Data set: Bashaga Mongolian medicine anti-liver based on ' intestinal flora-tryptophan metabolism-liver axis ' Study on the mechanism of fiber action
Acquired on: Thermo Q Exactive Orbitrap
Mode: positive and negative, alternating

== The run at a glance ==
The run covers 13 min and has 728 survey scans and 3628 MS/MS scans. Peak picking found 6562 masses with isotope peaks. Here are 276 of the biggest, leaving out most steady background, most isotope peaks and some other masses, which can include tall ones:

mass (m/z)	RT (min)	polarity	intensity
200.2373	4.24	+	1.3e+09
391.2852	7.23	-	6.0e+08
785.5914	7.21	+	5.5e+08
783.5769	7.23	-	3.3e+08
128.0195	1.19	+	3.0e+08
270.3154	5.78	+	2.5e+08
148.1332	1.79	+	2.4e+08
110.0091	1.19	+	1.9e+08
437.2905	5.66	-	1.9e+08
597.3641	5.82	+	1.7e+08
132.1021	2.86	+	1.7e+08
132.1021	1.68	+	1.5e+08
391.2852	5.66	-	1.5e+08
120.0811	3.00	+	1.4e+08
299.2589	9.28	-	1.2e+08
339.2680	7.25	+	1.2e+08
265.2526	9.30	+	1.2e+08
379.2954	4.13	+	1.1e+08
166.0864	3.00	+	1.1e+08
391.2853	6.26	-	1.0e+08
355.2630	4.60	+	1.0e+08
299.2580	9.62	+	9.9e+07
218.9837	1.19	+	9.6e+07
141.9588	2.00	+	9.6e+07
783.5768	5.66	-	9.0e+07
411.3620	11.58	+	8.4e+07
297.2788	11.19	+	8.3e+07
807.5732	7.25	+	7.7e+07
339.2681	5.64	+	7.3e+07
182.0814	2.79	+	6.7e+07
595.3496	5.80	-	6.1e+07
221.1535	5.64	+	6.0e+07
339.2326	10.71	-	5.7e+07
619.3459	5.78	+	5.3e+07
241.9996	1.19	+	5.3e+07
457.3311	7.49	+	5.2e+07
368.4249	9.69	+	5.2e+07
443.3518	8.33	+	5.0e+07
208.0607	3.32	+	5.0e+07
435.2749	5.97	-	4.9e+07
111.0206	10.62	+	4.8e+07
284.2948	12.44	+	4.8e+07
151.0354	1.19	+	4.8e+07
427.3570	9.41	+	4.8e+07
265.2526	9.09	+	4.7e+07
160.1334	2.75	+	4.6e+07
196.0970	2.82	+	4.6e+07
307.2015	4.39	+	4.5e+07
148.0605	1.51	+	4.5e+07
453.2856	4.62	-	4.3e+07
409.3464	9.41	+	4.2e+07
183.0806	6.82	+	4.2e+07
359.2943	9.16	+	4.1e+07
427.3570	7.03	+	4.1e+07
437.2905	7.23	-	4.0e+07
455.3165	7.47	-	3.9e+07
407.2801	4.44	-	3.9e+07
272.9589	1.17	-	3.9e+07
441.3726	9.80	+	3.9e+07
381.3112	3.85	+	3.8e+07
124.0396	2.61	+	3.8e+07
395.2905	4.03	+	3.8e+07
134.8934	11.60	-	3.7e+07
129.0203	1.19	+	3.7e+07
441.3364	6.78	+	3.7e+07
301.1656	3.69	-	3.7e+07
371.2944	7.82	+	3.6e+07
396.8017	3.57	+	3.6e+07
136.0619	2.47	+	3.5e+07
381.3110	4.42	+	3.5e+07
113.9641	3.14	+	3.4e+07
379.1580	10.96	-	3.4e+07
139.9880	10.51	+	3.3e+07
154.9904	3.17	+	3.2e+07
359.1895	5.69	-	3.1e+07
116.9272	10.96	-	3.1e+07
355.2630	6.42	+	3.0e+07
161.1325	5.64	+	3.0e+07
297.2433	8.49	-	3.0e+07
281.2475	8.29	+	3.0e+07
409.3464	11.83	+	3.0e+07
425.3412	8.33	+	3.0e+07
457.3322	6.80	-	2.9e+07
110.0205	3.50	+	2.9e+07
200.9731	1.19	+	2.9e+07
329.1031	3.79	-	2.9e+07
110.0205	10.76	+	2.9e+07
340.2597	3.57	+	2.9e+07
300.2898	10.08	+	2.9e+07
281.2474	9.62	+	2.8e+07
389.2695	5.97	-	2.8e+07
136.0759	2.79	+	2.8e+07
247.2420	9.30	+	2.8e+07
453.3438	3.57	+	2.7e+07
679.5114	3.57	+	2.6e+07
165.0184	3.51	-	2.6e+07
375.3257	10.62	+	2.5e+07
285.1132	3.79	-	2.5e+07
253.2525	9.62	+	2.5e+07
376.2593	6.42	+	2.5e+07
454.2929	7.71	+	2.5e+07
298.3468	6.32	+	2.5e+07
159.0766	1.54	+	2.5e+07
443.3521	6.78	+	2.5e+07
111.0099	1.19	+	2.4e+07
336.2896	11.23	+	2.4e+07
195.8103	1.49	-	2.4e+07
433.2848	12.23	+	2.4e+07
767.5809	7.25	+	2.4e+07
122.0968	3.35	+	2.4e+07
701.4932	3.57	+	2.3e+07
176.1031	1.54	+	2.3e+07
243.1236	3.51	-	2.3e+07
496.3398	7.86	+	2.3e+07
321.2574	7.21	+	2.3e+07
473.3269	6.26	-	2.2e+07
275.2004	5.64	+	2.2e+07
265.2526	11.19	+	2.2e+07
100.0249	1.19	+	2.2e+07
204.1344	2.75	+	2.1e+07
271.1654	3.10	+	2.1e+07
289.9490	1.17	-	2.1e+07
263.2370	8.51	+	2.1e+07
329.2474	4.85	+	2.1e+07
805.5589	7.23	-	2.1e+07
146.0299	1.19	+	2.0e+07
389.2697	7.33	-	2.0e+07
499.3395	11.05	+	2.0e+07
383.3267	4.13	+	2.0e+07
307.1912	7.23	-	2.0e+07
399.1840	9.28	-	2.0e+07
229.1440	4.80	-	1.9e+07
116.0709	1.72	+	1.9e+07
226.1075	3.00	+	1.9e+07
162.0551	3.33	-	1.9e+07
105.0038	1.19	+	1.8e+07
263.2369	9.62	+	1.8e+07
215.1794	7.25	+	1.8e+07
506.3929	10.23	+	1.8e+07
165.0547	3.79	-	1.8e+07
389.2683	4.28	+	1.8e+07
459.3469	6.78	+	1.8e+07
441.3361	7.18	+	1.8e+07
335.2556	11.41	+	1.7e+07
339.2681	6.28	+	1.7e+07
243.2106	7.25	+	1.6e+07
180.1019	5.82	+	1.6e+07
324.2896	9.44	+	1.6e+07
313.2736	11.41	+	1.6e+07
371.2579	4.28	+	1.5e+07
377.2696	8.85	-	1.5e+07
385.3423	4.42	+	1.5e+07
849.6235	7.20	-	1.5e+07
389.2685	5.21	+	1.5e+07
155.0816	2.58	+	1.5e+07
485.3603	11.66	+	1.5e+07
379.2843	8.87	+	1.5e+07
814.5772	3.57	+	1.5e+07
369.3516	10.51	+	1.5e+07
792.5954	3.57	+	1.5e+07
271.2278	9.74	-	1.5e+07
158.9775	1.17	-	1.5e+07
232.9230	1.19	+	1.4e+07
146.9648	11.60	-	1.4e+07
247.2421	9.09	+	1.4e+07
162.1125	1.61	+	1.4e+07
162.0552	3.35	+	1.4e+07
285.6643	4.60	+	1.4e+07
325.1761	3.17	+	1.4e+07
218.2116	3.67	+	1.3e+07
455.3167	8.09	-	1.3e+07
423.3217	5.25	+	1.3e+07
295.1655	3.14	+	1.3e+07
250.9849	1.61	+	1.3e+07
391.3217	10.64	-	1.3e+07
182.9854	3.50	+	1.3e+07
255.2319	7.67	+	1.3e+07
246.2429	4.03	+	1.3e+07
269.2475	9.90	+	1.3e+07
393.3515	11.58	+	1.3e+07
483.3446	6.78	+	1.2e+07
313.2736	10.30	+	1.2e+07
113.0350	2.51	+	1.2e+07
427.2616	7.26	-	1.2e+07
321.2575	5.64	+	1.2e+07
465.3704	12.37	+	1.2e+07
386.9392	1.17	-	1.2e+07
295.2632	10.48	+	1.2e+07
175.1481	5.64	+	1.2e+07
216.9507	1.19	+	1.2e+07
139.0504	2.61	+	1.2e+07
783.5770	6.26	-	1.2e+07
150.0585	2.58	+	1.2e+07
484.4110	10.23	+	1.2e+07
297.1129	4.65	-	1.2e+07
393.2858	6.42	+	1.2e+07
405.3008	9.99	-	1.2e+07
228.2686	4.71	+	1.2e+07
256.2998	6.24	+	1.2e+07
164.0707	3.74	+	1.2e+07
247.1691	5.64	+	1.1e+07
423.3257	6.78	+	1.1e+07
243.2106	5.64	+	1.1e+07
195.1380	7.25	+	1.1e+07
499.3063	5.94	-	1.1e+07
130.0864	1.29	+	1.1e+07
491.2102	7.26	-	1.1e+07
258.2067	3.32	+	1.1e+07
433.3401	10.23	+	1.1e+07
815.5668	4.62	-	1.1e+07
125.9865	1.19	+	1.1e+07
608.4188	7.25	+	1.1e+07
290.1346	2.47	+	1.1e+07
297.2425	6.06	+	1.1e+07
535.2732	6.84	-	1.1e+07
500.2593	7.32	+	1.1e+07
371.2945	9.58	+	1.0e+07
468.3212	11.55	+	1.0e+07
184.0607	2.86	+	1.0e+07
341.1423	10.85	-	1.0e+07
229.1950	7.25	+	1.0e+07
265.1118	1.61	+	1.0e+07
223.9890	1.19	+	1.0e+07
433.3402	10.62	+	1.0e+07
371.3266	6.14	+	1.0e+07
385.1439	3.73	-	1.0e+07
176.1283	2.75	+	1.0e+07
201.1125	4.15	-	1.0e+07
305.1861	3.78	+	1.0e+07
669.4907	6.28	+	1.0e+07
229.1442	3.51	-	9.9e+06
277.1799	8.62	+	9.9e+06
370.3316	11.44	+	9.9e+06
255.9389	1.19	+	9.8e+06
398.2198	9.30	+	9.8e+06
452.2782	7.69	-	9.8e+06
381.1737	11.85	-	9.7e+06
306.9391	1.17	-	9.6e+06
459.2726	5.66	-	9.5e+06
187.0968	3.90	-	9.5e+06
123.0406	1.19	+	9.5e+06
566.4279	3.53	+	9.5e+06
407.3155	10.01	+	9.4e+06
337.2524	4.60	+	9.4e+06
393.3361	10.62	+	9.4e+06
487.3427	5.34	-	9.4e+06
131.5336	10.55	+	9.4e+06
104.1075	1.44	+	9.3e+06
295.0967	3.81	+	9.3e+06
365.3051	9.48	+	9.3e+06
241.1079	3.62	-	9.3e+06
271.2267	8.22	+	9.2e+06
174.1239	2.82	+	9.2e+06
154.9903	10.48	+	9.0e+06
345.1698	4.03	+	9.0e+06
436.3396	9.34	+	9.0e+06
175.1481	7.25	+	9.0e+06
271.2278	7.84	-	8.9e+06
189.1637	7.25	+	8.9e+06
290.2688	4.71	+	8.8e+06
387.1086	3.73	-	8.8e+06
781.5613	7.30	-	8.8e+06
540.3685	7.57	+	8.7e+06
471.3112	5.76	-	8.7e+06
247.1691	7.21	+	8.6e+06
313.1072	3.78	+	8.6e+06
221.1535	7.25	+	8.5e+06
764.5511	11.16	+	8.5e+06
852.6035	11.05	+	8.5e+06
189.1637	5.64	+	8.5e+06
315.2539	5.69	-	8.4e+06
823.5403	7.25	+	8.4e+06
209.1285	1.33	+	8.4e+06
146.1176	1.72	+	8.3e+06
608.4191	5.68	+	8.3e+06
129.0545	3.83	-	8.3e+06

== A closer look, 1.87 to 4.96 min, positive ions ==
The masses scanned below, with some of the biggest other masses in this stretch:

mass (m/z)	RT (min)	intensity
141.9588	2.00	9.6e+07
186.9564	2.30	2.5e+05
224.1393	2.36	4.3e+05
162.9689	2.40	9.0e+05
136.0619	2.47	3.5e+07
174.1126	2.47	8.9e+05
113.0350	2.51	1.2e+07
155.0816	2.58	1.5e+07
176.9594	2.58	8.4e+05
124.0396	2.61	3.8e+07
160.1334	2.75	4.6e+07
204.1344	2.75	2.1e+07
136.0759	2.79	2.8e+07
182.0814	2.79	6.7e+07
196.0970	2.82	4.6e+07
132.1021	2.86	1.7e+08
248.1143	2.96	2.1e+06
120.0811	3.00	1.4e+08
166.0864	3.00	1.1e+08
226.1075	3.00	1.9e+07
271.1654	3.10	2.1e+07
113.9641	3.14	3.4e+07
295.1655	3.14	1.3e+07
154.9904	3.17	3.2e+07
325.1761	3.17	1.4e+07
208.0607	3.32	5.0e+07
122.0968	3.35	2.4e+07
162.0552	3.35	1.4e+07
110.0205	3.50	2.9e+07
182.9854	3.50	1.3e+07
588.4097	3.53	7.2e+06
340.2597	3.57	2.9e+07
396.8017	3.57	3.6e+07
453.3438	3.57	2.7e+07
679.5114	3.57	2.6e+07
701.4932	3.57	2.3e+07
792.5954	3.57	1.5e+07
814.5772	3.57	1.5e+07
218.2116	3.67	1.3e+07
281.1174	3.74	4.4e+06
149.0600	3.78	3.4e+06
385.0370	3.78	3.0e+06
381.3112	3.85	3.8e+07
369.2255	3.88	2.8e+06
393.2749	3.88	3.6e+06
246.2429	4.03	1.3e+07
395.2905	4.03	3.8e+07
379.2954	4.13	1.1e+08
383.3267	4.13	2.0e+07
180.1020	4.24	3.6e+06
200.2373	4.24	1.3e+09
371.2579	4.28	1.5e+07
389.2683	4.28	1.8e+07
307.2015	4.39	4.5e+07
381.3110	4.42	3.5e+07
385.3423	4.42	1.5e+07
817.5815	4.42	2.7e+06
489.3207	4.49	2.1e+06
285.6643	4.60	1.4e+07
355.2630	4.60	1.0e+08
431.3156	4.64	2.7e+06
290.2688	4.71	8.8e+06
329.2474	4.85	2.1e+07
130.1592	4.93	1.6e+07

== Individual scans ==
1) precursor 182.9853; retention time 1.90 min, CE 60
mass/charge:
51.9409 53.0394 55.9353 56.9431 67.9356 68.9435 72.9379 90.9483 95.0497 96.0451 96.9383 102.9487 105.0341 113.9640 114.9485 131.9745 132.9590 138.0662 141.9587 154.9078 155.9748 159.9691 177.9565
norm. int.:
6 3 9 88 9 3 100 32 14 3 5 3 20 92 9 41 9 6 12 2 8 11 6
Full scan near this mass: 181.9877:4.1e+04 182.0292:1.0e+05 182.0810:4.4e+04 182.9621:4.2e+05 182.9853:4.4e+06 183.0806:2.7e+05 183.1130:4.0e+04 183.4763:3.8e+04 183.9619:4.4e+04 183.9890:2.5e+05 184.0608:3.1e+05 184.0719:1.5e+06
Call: Reads as inorganic or metal-containing ion.

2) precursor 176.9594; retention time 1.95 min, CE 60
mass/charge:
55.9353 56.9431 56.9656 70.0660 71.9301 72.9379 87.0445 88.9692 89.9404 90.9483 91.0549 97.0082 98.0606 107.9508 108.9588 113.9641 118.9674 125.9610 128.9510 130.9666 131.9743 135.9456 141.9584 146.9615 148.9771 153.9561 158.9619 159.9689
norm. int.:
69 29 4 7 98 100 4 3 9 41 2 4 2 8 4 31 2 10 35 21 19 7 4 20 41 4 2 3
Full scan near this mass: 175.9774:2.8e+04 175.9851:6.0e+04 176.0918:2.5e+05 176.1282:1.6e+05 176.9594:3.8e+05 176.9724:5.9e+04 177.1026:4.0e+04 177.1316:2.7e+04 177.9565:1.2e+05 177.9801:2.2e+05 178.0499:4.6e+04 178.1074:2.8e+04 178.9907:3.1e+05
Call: Reads as inorganic or metal-containing ion.

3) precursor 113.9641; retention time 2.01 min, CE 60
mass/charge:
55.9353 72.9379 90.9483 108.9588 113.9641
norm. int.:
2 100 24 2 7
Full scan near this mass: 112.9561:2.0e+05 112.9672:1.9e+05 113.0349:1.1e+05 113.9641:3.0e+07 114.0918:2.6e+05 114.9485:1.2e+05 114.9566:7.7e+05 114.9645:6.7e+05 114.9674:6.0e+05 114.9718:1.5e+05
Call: Reads as inorganic or metal-containing ion.

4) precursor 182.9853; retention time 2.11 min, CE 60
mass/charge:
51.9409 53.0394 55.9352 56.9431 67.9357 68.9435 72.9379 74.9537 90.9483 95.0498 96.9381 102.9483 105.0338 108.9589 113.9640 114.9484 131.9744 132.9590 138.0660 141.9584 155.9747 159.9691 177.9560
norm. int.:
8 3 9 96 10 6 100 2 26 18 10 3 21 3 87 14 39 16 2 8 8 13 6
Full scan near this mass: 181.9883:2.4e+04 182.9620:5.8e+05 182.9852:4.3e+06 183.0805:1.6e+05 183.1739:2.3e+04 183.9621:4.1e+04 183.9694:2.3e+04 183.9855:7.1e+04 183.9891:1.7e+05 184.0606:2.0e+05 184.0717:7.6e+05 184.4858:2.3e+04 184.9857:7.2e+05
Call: Reads as inorganic or metal-containing ion.

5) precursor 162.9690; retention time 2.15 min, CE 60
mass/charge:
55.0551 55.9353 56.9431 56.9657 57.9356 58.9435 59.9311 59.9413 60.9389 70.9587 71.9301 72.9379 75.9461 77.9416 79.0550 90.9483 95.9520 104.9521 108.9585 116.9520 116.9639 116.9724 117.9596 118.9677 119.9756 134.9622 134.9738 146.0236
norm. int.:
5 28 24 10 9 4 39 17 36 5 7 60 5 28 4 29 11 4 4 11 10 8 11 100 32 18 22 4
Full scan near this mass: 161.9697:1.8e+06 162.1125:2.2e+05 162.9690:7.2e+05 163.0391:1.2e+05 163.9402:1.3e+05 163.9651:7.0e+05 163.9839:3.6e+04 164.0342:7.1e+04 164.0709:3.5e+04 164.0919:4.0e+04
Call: Reads as inorganic or metal-containing ion.

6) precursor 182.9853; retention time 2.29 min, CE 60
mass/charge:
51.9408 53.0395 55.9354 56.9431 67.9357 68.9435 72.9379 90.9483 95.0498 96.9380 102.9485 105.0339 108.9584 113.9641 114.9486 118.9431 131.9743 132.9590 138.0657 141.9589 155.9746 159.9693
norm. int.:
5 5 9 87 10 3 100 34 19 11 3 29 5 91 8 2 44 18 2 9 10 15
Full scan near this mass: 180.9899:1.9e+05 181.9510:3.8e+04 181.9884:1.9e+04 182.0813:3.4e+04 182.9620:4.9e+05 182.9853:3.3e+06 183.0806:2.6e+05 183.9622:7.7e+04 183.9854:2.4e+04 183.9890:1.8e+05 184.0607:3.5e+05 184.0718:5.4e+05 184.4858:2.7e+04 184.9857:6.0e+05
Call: Reads as inorganic or metal-containing ion.

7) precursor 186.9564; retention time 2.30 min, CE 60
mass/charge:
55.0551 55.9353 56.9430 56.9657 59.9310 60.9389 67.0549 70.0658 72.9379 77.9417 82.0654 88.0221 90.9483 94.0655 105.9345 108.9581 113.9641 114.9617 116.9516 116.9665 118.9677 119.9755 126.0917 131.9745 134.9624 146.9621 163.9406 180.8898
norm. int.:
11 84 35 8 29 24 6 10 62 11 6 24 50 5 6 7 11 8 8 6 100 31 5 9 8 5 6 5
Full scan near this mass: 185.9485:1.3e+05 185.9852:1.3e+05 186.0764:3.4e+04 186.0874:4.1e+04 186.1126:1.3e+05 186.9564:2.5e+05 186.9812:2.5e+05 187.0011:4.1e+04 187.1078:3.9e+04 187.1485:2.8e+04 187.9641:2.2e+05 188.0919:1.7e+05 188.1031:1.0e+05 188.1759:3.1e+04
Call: Reads as inorganic or metal-containing ion. The spectrum may be mixed.

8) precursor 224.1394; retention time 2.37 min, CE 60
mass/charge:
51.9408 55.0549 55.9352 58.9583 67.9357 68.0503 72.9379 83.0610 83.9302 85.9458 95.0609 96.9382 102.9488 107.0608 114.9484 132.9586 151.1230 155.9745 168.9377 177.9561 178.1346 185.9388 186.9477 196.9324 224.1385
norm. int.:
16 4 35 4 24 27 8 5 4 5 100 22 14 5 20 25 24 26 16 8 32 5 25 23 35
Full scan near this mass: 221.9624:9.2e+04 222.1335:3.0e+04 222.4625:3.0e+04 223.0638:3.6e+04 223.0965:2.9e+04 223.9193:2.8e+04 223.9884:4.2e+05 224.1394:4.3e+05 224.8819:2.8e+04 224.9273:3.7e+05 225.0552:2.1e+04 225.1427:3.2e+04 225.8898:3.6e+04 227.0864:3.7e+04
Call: Best ion formula, uncertain: C11H18N3O2+. The call may need more than this one scan. Some main peaks are unassigned, so the spectrum may be mixed. The spectrum may be mixed.

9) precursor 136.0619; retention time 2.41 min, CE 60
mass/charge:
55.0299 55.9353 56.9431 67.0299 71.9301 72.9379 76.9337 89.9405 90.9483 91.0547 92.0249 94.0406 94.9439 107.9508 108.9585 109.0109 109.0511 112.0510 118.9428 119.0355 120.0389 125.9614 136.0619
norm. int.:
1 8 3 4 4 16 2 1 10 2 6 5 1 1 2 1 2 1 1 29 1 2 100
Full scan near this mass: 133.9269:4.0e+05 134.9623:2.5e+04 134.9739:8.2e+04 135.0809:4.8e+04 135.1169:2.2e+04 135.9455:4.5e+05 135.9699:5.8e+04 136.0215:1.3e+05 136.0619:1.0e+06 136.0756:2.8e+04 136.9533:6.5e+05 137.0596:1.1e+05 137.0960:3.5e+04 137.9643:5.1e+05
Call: Composition C5H6N5+; not identified further. This scan alone may not settle the call.
Peaks:
136.0619 C5H6N5+ (precursor)
119.0355 C5H3N4+ loss of NH3
109.0511 C4H5N4+ loss of HCN
94.0406 C4H4N3+ loss of CH2N2
92.0249 C4H2N3+ loss of CH4N2
67.0299 C3H3N2+ loss of C2H3N3

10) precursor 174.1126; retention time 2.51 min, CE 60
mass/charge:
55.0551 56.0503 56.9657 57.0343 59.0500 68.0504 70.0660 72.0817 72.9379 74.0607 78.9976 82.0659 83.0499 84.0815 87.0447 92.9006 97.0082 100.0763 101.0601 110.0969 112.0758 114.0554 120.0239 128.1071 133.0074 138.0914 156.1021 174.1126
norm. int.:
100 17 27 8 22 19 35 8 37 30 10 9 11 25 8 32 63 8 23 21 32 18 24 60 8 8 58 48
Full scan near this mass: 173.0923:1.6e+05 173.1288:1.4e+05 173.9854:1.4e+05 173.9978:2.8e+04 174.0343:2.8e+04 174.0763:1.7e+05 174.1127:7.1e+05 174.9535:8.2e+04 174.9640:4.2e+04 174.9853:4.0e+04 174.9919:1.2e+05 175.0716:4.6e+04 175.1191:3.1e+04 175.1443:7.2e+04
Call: C8H16NO3+; most likely C8H15NO3 as [M+H]+. No structure assigned.
Peaks:
174.1126 C8H16NO3+ (precursor)
156.1021 C8H14NO2+ loss of H2O
138.0914 C8H12NO+ loss of 2 H2O
128.1071 C7H14NO+ loss of CH2O2
114.0554 C5H8NO2+ loss of C3H8O
112.0758 C6H10NO+ loss of C2H6O2
110.0969 C7H12N+ loss of CH2O2 + H2O
101.0601 C5H9O2+ loss of C3H7NO
100.0763 C5H10NO+ loss of C3H6O2
87.0447 C4H7O2+ loss of C4H9NO
84.0815 C5H10N+ loss of C3H6O3
83.0499 C5H7O+ loss of C3H9NO2
82.0659 C5H8N+ loss of C3H8O3
74.0607 C3H8NO+ loss of C5H8O2
72.0817 C4H10N+ loss of C4H6O3
70.0660 C4H8N+ loss of C4H8O3
68.0504 C4H6N+ loss of C4H10O3
59.0500 C3H7O+ loss of C5H9NO2
57.0343 C3H5O+ loss of C5H11NO2
56.0503 C3H6N+ loss of C5H10O3
55.0551 C4H7+ loss of C4H9NO3

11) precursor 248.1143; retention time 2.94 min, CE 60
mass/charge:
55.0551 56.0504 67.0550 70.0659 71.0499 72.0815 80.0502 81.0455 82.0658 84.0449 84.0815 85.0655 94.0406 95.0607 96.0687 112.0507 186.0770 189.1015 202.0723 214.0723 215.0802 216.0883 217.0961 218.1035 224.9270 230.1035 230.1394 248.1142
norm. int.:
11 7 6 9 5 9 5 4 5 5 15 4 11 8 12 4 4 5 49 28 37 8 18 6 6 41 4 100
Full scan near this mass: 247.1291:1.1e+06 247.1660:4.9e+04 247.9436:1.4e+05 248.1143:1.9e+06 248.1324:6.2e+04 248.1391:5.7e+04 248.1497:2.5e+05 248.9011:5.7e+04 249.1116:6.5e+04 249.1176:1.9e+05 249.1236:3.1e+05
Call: Best ion formula, uncertain: C11H14N5O2+.
Peaks:
248.1142 C11H14N5O2+ (precursor)
217.0961 C10H11N5O+•
216.0883 C10H10N5O+ loss of CH4O
215.0802 C10H9N5O+•
202.0723 C9H8N5O+ loss of C2H6O
189.1015 C9H11N5+•
112.0507 C4H6N3O+ loss of C7H8N2O
95.0607 C5H7N2+ loss of C6H7N3O2
94.0406 C4H4N3+ loss of C7H10N2O2
85.0655 C5H9O+ loss of C6H5N5O
84.0815 C5H10N+ loss of C6H4N4O2
84.0449 C4H6NO+ loss of C7H8N4O
82.0658 C5H8N+ loss of C6H6N4O2
81.0455 C4H5N2+ loss of C7H9N3O2
80.0502 C5H6N+ loss of C6H8N4O2
72.0815 C4H10N+ loss of C7H4N4O2
71.0499 C4H7O+ loss of C7H7N5O
70.0659 C4H8N+ loss of C7H6N4O2
67.0550 C5H7+ loss of C6H7N5O2
56.0504 C3H6N+ loss of C8H8N4O2
55.0551 C4H7+ loss of C7H7N5O2
Ranked candidates for C11H13N5O2 [M+H]+:
0.15 CC(CO)c1cn2c3nc[nH]c3c(=O)n(C)c2n1 (in silico)
0.85 other

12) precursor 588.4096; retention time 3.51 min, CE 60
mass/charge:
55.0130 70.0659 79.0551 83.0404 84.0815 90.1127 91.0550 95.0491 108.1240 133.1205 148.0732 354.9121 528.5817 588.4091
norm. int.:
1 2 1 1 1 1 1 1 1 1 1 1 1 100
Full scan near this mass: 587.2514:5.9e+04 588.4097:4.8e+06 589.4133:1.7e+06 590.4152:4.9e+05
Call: [M+Na]+ of C30H55N5O5; best candidate, uncertain: O=C1CCCCCNC(=O)CCCCCNC(=O)CCCCCNC(=O)CCCCCNC(=O)CCCCCN1. Another ion of the same compound would help confirm this.
Peaks:
588.4091 C30H55N5NaO5+ (precursor)
95.0491 C6H7O+
91.0550 C7H7+
84.0815 C5H10N+
79.0551 C6H7+
70.0659 C4H8N+

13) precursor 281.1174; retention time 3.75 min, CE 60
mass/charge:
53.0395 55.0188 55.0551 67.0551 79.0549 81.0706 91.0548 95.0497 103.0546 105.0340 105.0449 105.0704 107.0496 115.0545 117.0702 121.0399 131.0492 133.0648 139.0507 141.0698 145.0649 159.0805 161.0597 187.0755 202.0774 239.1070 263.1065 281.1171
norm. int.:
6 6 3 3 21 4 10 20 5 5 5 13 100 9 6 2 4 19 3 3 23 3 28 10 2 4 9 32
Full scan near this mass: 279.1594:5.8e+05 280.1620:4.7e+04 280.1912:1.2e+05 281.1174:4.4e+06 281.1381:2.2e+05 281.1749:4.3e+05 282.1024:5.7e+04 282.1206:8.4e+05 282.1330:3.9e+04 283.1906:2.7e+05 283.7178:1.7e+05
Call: C18H17O3+; most likely C18H16O3 as [M+H]+. No structure assigned.
Peaks:
281.1171 C18H17O3+ (precursor)
239.1070 C16H15O2+ loss of C2H2O
187.0755 C12H11O2+ loss of C6H6O
161.0597 C10H9O2+ loss of C8H8O
145.0649 C10H9O+ loss of C8H8O2
133.0648 C9H9O+ loss of C9H8O2
131.0492 C9H7O+ loss of C9H10O2
117.0702 C9H9+ loss of C9H8O3
115.0545 C9H7+ loss of C9H10O3
107.0496 C7H7O+ loss of C11H10O2
105.0704 C8H9+ loss of C10H8O3
105.0340 C7H5O+ loss of C11H12O2
103.0546 C8H7+ loss of C10H10O3
95.0497 C6H7O+ loss of C12H10O2
91.0548 C7H7+ loss of C11H10O3
79.0549 C6H7+
55.0188 C3H3O+
53.0395 C4H5+

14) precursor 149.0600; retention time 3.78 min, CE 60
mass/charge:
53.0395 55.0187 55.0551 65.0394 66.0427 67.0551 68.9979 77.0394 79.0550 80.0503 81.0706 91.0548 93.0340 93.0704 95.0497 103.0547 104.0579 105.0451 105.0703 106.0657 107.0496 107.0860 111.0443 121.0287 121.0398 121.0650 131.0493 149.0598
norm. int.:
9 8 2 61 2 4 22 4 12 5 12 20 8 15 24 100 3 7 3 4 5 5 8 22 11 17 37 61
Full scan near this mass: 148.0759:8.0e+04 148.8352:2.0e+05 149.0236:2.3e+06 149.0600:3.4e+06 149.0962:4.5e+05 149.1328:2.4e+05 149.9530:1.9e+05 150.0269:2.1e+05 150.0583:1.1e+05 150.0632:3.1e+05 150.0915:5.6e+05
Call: C9H9O2+; most likely C9H8O2 as [M+H]+. No structure assigned. The spectrum may be mixed.
Peaks:
149.0598 C9H9O2+ (precursor)
131.0493 C9H7O+ loss of H2O
121.0650 C8H9O+ loss of CO
121.0287 C7H5O2+ loss of C2H4
111.0443 C6H7O2+ loss of C3H2
107.0496 C7H7O+ loss of C2H2O
103.0547 C8H7+ loss of CH2O2
95.0497 C6H7O+ loss of C3H2O
93.0704 C7H9+ loss of C2O2
93.0340 C6H5O+ loss of C3H4O
91.0548 C7H7+ loss of C2H2O2
79.0550 C6H7+ loss of C3H2O2
68.9979 C3HO2+ loss of C6H8
65.0394 C5H5+ loss of C4H4O2
55.0187 C3H3O+ loss of C6H6O
53.0395 C4H5+ loss of C5H4O2

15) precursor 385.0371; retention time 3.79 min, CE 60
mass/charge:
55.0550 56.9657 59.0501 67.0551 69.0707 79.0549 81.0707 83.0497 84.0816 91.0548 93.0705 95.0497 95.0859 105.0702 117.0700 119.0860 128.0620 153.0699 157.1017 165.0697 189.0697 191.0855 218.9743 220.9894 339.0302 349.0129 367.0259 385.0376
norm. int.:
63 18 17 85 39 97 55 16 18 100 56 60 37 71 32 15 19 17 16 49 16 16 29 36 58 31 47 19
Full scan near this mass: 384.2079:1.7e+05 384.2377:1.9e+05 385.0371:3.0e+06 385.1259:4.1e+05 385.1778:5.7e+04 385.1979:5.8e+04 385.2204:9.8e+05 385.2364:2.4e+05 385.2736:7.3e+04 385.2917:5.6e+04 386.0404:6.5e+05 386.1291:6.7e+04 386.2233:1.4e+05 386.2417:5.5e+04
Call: Small ions: 157.1017 C12H13+, 119.0860 C9H11+, 117.0700 C9H9+, 105.0702 C8H9+, 95.0859 C7H11+, 95.0497 C6H7O+, 93.0705 C7H9+, 91.0548 C7H7+, 84.0816 C5H10N+, 83.0497 C5H7O+, 81.0707 C6H9+, 79.0549 C6H7+.

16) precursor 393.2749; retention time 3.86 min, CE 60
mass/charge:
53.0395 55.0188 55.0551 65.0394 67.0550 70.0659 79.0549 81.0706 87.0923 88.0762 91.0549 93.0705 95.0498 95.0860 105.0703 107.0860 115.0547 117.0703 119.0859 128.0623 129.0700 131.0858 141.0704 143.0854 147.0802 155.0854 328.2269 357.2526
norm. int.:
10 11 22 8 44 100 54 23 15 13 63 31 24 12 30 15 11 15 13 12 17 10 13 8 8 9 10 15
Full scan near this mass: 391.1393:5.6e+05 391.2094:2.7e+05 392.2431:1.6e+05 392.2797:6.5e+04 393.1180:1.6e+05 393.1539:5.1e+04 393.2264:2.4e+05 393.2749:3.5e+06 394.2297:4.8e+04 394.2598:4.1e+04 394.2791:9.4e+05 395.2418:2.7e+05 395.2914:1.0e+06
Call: Best ion formula, uncertain: C22H37N2O4+.
Peaks:
155.0854 C12H11+
147.0802 C10H11O+
143.0854 C11H11+
141.0704 C11H9+
131.0858 C10H11+
129.0700 C10H9+
128.0623 C10H8+•
119.0859 C9H11+
117.0703 C9H9+
115.0547 C9H7+
107.0860 C8H11+
105.0703 C8H9+
95.0860 C7H11+
95.0498 C6H7O+
93.0705 C7H9+
91.0549 C7H7+
88.0762 C4H10NO+
87.0923 C4H11N2+
81.0706 C6H9+
79.0549 C6H7+
70.0659 C4H8N+
67.0550 C5H7+
65.0394 C5H5+
55.0551 C4H7+
55.0188 C3H3O+
53.0395 C4H5+

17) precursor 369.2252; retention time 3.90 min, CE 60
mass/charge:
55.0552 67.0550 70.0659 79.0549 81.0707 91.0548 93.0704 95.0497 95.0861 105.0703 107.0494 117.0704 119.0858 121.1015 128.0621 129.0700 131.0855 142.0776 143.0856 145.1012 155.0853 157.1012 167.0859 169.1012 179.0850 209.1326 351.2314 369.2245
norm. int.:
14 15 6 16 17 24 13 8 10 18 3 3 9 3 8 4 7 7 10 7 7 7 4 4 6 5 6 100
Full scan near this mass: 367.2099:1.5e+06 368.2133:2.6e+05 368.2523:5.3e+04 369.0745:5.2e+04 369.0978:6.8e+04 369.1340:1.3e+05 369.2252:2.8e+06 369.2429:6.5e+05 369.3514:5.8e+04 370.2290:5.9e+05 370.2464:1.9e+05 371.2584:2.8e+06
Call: Small ions: 129.0700 C10H9+, 121.1015 C9H13+, 119.0858 C9H11+, 117.0704 C9H9+, 107.0494 C7H7O+, 105.0703 C8H9+, 95.0861 C7H11+, 95.0497 C6H7O+, 93.0704 C7H9+, 91.0548 C7H7+, 81.0707 C6H9+, 79.0549 C6H7+, 70.0659 C4H8N+, 67.0550 C5H7+.

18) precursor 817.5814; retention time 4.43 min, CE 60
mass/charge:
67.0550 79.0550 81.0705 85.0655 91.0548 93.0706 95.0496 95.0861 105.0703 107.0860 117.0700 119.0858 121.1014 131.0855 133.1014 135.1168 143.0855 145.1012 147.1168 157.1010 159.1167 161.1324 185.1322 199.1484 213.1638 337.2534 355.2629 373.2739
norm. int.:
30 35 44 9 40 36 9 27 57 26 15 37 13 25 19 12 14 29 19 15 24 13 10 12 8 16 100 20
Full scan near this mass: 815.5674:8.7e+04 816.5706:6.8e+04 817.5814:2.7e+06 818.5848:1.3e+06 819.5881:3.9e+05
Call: Composition C48H81O10+; not identified further.
Peaks:
337.2534 C24H33O+
213.1638 C16H21+
199.1484 C15H19+
161.1324 C12H17+
159.1167 C12H15+
157.1010 C12H13+
147.1168 C11H15+
145.1012 C11H13+
143.0855 C11H11+
135.1168 C10H15+
133.1014 C10H13+
131.0855 C10H11+
121.1014 C9H13+
119.0858 C9H11+
117.0700 C9H9+
107.0860 C8H11+
105.0703 C8H9+
95.0861 C7H11+
95.0496 C6H7O+
93.0706 C7H9+
91.0548 C7H7+
85.0655 C5H9O+
81.0705 C6H9+
79.0550 C6H7+
67.0550 C5H7+
Ranked candidates for C24H40O5 [2M+H]+:
0.17 cholic acid, CC(CCC(=O)O)C1CCC2C3C(O)CC4CC(O)CCC4(C)C3CC(O)C12C
0.11 1,3,12-Trihydroxycholan-24-oic acid, CC(CCC(=O)O)C1CCC2C3CCC4CC(O)CC(O)C4(C)C3CC(O)C12C
0.08 6a,12a-Dihydroxylithocholic acid, CC(CCC(=O)O)C1CCC2C3CC(O)C4CC(O)CCC4(C)C3CC(O)C12C
0.07 Cygnocholic acid, CC(CCC(=O)O)C1CC(O)C2C3C(O)CC4CC(O)CCC4(C)C3CCC12C
0.07 1beta,3alpha,7alpha-Trihydroxy-5beta-cholan-24-oic Acid, CC(CCC(=O)O)C1CCC2C3C(O)CC4CC(O)CC(O)C4(C)C3CCC12C
0.50 other

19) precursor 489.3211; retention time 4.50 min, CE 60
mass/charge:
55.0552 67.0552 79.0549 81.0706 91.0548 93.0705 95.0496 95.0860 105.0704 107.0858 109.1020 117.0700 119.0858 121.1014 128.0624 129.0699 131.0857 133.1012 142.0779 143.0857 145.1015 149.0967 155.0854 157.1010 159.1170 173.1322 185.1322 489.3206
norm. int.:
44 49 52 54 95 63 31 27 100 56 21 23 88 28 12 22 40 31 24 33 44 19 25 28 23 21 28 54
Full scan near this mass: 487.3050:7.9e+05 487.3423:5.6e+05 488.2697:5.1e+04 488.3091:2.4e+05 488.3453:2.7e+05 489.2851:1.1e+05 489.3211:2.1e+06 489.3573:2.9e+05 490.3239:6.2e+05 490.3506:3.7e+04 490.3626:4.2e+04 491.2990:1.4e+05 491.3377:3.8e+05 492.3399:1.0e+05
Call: Tentatively CC1(C)CCC2(C(=O)O)CCC3=C(CCC4C3(C)CCC3C4(C)CC(O)C(O)C3(C)C(=O)O)C2C1 or a related isomer (C29H44O6, [M+H]+).
Peaks:
489.3206 C29H45O6+ (precursor)
159.1170 C12H15+
157.1010 C12H13+
155.0854 C12H11+
149.0967 C10H13O+
145.1015 C11H13+
143.0857 C11H11+
142.0779 C11H10+•
133.1012 C10H13+
131.0857 C10H11+
129.0699 C10H9+
128.0624 C10H8+•
121.1014 C9H13+
119.0858 C9H11+
117.0700 C9H9+
109.1020 C8H13+
107.0858 C8H11+
105.0704 C8H9+
95.0860 C7H11+
95.0496 C6H7O+
93.0705 C7H9+
91.0548 C7H7+
81.0706 C6H9+
79.0549 C6H7+
67.0552 C5H7+
55.0552 C4H7+
Ranked candidates for C29H44O6 [M+H]+:
0.34 CC1(C)CCC2(C(=O)O)CCC3=C(CCC4C3(C)CCC3C4(C)CC(O)C(O)C3(C)C(=O)O)C2C1
0.66 other

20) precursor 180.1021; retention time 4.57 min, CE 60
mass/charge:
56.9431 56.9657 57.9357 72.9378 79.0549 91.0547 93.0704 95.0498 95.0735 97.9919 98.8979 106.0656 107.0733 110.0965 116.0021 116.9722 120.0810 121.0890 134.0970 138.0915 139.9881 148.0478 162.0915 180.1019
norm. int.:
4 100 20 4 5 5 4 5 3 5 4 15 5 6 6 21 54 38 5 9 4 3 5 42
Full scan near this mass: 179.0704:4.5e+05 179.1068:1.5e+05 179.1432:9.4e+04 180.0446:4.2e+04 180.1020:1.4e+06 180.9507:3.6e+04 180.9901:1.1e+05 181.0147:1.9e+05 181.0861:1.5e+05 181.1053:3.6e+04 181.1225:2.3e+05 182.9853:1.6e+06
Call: Composition C10H14NO2+; not identified further.

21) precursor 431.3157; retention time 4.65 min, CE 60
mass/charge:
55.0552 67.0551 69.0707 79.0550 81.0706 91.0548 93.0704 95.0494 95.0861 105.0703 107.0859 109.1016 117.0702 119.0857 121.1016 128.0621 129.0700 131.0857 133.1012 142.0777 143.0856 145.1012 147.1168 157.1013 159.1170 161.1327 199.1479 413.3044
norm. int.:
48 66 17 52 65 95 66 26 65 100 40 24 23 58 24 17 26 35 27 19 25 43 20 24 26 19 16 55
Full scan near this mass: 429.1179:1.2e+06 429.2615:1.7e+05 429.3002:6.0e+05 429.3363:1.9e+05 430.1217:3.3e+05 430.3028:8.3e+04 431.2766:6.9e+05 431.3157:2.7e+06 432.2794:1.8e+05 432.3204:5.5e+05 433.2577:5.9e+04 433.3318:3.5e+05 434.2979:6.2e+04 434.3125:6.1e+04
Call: C27H43O4+; most likely C27H42O4 as [M+H]+. No structure assigned. Class: Steroids and steroid derivatives.
Peaks:
161.1327 C12H17+
159.1170 C12H15+
157.1013 C12H13+
147.1168 C11H15+
145.1012 C11H13+
143.0856 C11H11+
142.0777 C11H10+•
133.1012 C10H13+
131.0857 C10H11+
129.0700 C10H9+
128.0621 C10H8+•
121.1016 C9H13+
119.0857 C9H11+
117.0702 C9H9+
109.1016 C8H13+
107.0859 C8H11+
105.0703 C8H9+
95.0861 C7H11+
95.0494 C6H7O+
93.0704 C7H9+
91.0548 C7H7+
81.0706 C6H9+
79.0550 C6H7+
69.0707 C5H9+
67.0551 C5H7+
55.0552 C4H7+

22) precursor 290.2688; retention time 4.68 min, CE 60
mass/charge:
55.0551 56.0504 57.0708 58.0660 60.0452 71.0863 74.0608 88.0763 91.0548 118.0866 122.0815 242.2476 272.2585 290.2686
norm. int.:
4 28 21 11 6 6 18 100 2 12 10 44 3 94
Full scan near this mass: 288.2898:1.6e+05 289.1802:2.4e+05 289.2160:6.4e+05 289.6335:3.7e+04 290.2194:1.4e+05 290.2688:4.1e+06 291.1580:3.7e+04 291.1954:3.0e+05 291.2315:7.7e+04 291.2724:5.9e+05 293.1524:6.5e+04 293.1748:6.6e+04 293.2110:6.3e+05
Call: Tentatively N,N-bis(2-hydroxyethyl)dodecan-1-amine oxide, CCCCCCCCCCCC[N+]([O-])(CCO)CCO or a related isomer (C16H35NO3, [M+H]+). Class: Organonitrogen compounds.
Peaks:
290.2686 C16H36NO3+ (precursor)
122.0815 C4H12NO3+ loss of C12H24
118.0866 C5H12NO2+ loss of C11H24O
88.0763 C4H10NO+
74.0608 C3H8NO+
71.0863 C5H11+
60.0452 C2H6NO+
58.0660 C3H8N+
57.0708 C4H9+
56.0504 C3H6N+

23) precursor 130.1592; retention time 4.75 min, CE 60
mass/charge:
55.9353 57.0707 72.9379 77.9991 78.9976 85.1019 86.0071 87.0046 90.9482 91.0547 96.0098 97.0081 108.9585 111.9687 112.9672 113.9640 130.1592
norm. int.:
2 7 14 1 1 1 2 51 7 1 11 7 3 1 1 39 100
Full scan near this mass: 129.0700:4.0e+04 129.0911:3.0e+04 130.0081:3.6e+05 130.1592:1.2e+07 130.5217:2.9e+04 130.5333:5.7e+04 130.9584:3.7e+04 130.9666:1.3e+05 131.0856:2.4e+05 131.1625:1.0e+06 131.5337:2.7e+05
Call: Best ion formula, uncertain: C8H20N+. The call may need more than this one scan. Some main peaks are unassigned, so the spectrum may be mixed.

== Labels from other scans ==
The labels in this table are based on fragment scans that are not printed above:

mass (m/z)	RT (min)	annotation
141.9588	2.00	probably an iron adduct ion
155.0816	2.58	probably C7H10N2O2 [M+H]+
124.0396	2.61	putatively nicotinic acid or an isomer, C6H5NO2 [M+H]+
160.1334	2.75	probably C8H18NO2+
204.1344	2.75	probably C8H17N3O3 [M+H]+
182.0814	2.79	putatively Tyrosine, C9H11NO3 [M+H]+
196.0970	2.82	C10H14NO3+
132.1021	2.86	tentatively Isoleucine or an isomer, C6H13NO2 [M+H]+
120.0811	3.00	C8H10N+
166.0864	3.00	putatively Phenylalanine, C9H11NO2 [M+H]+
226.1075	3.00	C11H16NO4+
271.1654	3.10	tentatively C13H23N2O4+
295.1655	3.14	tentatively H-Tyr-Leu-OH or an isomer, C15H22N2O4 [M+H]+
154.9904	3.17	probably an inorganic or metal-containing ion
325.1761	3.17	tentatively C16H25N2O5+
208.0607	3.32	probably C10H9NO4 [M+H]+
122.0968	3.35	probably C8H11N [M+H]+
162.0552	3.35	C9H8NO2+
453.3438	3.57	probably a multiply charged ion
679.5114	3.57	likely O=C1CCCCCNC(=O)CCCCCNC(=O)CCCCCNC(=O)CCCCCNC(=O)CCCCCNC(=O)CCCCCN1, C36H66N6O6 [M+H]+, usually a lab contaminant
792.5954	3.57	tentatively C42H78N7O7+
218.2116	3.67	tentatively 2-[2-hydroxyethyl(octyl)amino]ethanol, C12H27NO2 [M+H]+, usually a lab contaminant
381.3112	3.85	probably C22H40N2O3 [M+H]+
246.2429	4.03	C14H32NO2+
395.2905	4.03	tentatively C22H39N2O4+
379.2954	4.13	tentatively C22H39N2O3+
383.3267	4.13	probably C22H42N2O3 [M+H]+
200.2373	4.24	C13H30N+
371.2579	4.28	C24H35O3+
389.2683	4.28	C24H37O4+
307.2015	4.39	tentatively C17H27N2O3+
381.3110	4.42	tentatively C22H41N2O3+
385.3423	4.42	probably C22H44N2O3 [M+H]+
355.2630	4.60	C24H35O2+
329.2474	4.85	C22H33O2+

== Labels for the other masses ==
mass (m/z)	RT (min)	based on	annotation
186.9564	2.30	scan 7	probably an inorganic or metal-containing ion
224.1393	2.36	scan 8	tentatively C11H18N3O2+ (the spectrum may be mixed)
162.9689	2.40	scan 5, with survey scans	probably an isotope peak of 160.9726
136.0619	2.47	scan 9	probably C5H6N5+
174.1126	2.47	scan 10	probably C8H15NO3 [M+H]+
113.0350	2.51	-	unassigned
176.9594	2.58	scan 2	probably an inorganic or metal-containing ion
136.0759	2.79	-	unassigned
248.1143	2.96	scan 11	tentatively C11H14N5O2+
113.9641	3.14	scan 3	probably an inorganic or metal-containing ion
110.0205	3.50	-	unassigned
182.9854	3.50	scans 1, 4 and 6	probably an inorganic or metal-containing ion
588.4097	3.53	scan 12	tentatively O=C1CCCCCNC(=O)CCCCCNC(=O)CCCCCNC(=O)CCCCCNC(=O)CCCCCN1, C30H55N5O5 [M+Na]+, usually a lab contaminant
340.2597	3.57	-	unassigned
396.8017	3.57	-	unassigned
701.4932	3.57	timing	probably [M+Na]+ of the molecule that gives 679.5114 (C36H66N6O6), usually a lab contaminant
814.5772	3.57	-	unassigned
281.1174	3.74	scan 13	probably C18H16O3 [M+H]+
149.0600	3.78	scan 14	probably C9H8O2 [M+H]+ (the spectrum may be mixed)
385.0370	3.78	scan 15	unassigned
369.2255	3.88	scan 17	unassigned
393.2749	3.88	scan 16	tentatively C22H37N2O4+
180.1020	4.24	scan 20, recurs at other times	probably C10H14NO2+ (perhaps background, or a peak's tail)
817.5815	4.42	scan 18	C48H81O10+
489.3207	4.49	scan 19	tentatively CC1(C)CCC2(C(=O)O)CCC3=C(CCC4C3(C)CCC3C4(C)CC(O)C(O)C3(C)C(=O)O)C2C1 or an isomer, C29H44O6 [M+H]+
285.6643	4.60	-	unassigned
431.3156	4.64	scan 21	probably C27H42O4 [M+H]+
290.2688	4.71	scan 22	tentatively N,N-bis(2-hydroxyethyl)dodecan-1-amine oxide or an isomer, C16H35NO3 [M+H]+, usually a lab contaminant
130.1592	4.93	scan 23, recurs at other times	tentatively C8H20N+ (the spectrum may be mixed) (perhaps background, or a peak's tail)

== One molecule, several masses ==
- At 3.57 min, 2 masses probably come from one molecule, likely O=C1CCCCCNC(=O)CCCCCNC(=O)CCCCCNC(=O)CCCCCNC(=O)CCCCCNC(=O)CCCCCN1 (C36H66N6O6), usually a lab contaminant: 679.5114 [M+H]+ and 701.4932 [M+Na]+.